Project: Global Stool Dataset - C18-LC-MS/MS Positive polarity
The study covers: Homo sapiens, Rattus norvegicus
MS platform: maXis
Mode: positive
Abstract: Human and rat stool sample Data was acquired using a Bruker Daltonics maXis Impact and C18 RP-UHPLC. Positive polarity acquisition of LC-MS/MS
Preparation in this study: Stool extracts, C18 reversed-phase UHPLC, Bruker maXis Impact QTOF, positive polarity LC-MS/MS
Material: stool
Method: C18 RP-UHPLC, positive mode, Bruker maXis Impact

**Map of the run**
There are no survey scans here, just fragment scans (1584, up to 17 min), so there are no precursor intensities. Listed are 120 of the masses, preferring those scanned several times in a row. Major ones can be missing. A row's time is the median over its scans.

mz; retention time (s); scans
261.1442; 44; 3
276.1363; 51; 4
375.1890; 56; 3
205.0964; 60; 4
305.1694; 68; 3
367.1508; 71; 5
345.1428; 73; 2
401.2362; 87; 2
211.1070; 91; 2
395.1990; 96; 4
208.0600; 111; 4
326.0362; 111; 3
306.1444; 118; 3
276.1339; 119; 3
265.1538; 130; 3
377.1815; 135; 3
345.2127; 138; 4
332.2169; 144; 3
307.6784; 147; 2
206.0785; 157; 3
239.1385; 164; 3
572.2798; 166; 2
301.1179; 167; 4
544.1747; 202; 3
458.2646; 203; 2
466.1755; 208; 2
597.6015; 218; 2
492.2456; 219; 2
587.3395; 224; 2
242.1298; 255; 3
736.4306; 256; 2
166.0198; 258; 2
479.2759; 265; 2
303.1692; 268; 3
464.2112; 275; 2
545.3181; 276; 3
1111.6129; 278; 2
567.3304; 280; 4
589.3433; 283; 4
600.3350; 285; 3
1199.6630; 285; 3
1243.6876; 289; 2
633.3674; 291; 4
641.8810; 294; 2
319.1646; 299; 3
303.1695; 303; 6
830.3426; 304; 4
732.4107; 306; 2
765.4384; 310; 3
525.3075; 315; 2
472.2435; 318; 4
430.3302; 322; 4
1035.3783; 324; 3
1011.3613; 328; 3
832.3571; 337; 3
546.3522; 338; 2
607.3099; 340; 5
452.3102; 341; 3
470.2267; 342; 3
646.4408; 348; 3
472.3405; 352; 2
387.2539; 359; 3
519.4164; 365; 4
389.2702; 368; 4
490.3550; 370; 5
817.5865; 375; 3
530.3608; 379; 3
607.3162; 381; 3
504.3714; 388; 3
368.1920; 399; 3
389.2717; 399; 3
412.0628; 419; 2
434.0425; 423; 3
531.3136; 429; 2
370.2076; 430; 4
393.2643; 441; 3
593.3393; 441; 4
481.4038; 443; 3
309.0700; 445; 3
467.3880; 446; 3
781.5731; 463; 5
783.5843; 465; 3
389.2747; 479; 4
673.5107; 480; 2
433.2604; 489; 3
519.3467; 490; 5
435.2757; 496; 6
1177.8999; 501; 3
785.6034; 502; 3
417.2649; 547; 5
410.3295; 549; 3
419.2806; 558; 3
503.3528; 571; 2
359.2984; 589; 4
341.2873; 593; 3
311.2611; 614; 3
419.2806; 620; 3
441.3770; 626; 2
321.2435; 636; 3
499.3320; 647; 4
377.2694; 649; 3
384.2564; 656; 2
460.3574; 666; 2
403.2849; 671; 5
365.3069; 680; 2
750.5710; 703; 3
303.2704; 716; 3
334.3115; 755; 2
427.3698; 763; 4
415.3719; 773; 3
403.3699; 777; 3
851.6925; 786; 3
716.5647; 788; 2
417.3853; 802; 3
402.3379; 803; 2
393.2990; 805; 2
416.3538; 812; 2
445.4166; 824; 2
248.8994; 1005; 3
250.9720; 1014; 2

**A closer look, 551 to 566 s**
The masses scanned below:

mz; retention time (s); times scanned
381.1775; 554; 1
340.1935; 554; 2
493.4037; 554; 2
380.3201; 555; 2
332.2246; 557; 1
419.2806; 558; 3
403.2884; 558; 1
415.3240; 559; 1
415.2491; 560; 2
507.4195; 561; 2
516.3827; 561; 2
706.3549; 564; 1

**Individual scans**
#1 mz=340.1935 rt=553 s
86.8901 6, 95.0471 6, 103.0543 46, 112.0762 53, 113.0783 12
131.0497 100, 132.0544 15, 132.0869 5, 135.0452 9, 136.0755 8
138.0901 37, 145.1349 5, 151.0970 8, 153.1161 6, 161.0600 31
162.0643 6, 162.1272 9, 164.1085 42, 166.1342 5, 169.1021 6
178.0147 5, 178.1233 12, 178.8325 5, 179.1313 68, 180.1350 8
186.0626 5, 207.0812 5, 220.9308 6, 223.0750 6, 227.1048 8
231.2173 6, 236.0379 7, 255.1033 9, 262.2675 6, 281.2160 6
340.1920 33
Composition C21H26NO3+; not identified further. (p = 1.00)

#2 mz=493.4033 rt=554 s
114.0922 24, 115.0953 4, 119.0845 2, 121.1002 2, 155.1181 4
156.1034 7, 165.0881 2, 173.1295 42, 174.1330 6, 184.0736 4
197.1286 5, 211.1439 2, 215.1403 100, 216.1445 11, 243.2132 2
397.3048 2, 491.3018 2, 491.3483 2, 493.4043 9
Formula candidates: C29H53N2O4+, score 0.65. Assuming C29H53N2O4+: assigned ions: 215.1403 C10H19N2O3+, 197.1286 C10H17N2O2+, 173.1295 C8H17N2O2+, 156.1034 C8H14NO2+, 155.1181 C8H15N2O+, 114.0922 C6H12NO+.

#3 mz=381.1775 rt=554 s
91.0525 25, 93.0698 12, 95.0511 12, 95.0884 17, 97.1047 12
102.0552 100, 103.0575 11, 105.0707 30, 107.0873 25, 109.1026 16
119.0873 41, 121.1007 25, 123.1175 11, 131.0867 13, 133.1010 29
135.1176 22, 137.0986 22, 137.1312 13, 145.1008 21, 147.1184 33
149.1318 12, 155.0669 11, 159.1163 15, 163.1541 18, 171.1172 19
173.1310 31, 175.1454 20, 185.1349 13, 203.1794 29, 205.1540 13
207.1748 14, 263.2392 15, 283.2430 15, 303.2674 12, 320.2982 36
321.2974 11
Small ions: 147.1184 C11H15+, 135.1176 C10H15+, 107.0873 C8H11+, 105.0707 C8H9+, 102.0552 C4H8NO2+.

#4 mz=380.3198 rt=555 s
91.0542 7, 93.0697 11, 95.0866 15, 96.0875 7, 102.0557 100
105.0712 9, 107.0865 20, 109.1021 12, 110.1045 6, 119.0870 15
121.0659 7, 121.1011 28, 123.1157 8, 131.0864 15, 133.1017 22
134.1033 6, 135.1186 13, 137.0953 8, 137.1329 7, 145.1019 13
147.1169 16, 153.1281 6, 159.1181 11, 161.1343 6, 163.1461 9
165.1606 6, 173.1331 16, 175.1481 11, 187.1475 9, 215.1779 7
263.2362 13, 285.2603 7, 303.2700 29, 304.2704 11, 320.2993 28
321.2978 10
Losses from the precursor: C2H4O2 to 320.2993. Likely formula C23H41NO3 ([M+H]+, ion C23H42NO3+). (p = 0.72)

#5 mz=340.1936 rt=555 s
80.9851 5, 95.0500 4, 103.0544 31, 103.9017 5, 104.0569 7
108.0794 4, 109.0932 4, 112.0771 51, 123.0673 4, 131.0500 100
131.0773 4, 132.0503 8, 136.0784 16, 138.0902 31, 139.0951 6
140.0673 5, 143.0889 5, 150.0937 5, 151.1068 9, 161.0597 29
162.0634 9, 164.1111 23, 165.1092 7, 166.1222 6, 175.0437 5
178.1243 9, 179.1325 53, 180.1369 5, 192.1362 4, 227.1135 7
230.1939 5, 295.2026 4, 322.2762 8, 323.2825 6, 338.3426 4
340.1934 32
Tentative composition C21H26NO3+. A better scan would help confirm this. (p = 0.85)

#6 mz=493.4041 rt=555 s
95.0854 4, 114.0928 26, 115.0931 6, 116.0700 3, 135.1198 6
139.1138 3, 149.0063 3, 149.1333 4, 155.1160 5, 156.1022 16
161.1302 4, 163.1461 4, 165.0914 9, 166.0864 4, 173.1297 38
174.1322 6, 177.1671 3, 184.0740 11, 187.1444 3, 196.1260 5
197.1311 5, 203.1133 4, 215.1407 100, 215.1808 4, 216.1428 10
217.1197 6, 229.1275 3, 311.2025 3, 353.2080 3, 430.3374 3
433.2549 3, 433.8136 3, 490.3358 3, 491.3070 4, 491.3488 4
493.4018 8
Small ions: 114.0928 C6H12NO+. Formula candidates: C29H53N2O4+, score 0.40.

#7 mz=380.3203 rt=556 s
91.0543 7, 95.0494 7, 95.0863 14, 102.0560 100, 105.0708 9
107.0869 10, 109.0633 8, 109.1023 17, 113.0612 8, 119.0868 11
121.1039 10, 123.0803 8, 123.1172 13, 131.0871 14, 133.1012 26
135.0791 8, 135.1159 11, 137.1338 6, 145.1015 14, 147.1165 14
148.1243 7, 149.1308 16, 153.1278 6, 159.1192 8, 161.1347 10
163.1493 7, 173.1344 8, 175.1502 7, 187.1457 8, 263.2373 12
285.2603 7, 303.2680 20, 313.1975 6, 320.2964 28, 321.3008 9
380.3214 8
Losses from the precursor: C2H4O2 to 320.2964. Likely formula C23H41NO3 ([M+H]+, ion C23H42NO3+). (p = 0.73)

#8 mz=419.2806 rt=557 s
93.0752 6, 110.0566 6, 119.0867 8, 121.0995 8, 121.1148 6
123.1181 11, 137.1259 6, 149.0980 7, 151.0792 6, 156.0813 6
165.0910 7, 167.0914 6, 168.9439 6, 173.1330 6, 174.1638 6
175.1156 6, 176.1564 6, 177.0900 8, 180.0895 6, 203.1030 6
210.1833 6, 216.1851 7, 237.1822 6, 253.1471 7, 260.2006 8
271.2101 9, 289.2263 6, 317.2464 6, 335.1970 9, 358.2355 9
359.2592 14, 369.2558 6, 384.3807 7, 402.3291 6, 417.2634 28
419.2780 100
Losses from the precursor: C2H4O2 to 359.2592. Small ions: 156.0813 C11H10N+, 123.1181 C9H15+, 119.0867 C9H11+.

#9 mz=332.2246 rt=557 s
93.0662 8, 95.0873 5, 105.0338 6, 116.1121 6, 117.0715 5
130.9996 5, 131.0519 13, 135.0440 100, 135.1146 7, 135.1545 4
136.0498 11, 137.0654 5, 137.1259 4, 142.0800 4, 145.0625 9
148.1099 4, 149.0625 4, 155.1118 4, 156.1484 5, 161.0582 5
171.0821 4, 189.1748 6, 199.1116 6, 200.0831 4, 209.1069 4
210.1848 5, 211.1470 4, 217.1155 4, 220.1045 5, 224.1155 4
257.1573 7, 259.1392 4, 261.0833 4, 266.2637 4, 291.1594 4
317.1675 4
Tentative composition C20H30NO3+. (p = 0.80)

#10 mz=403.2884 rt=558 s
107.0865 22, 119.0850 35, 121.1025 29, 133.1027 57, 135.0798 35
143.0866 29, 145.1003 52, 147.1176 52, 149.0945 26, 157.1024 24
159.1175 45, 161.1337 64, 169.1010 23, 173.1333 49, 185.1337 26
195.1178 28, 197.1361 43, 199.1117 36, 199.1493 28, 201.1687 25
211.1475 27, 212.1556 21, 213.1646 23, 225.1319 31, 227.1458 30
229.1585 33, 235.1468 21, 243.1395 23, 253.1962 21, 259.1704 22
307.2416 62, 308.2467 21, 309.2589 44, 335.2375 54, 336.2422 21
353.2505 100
Composition C25H39O4+; not identified further. (p = 0.99)

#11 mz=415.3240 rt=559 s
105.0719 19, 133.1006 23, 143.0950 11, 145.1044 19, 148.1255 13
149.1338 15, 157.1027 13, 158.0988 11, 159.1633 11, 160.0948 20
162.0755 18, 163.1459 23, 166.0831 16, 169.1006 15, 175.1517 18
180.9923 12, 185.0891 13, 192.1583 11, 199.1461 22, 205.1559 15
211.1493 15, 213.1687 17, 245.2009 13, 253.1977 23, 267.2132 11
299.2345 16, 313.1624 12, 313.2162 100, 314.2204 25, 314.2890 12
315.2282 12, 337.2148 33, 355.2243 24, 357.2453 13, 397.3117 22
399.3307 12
Losses from the precursor: H2O to 397.3117. Composition C27H43O3+; not identified further.

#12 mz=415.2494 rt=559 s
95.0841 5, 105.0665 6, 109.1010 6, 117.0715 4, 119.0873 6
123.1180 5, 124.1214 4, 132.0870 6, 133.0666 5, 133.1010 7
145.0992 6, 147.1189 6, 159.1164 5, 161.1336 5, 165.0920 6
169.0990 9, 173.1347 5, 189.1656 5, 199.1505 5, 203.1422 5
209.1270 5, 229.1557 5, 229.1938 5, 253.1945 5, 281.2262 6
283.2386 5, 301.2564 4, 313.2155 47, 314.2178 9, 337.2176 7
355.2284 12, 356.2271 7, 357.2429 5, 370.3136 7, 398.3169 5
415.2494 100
Losses from the precursor: C2H4O2 to 355.2284, C6H10O5 to 253.1945. Tentative composition C23H36NaO5+. This spectrum alone may not be enough to confirm it. (p = 0.54)

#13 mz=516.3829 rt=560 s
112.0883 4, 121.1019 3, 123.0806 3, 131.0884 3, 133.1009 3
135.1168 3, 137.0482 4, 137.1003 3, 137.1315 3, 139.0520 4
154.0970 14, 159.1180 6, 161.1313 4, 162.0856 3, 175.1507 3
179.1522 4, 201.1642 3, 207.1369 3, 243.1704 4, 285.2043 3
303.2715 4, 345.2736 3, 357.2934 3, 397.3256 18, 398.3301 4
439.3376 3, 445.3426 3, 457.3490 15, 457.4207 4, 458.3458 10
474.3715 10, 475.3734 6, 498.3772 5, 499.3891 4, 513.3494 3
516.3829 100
Losses from the precursor: C2H2O to 474.3715. Small ions: 159.1180 C12H15+, 121.1019 C9H13+.

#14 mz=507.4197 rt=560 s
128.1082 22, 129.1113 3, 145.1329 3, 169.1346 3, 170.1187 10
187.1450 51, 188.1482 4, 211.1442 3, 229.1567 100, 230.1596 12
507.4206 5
Formula candidates: C30H55N2O4+, score 0.52.

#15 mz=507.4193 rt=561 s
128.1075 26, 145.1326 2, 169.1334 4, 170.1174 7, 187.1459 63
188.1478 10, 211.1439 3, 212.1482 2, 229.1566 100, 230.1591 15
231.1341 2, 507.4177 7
Formula candidates: C30H55N2O4+, score 0.62. Assuming C30H55N2O4+: assigned ions: 229.1566 C11H21N2O3+, 187.1459 C9H19N2O2+, 170.1174 C9H16NO2+, 169.1334 C9H17N2O+, 128.1075 C7H14NO+.

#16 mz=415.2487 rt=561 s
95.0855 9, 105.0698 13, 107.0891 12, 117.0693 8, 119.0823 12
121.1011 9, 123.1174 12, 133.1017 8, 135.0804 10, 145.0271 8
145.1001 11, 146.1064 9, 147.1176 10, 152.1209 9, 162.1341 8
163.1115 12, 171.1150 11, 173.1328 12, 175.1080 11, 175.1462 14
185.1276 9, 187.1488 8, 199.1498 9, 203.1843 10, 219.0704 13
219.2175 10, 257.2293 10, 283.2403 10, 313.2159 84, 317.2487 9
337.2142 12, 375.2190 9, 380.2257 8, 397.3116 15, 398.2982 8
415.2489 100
Small ions: 147.1176 C11H15+, 133.1017 C10H13+, 123.1174 C9H15+.

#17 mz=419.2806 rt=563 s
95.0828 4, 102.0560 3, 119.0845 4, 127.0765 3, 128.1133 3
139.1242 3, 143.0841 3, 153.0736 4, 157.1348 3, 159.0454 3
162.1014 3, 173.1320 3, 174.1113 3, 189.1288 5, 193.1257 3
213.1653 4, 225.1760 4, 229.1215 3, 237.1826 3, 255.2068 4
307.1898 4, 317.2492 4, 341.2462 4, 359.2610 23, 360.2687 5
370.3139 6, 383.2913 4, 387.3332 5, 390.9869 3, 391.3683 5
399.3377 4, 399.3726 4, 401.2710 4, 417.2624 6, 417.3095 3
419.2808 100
Losses from the precursor: H2O to 401.2710. Tentative composition C25H39O5+. A better scan would help confirm this.

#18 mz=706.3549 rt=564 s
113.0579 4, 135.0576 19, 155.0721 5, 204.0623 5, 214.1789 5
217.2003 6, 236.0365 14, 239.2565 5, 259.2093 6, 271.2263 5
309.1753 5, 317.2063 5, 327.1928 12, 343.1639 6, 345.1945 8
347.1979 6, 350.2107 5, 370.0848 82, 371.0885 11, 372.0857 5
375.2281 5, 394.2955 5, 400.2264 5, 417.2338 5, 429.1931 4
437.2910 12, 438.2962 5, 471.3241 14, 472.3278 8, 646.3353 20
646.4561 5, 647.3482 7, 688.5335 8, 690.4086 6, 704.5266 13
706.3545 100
Peaks explained: 259.2093 C15H28FO2+, 214.1789 C8H20N7+, 204.0623 C7H6N7O+, 135.0576 C4H8FN2O2+. Formula only (level 4): C40H44FN7O4, [M+H]+.

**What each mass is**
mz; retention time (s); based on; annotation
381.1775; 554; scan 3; no label
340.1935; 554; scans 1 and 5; C21H26NO3+
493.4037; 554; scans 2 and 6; no label
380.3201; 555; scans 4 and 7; probably C23H41NO3 [M+H]+
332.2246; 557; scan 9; tentatively C20H30NO3+
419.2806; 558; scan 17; tentatively C25H39O5+
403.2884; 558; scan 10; C25H39O4+
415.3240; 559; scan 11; probably C27H43O3+
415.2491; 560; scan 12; tentatively C23H36NaO5+
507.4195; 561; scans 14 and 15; no label
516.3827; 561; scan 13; no label
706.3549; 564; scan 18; probably C40H44FN7O4 [M+H]+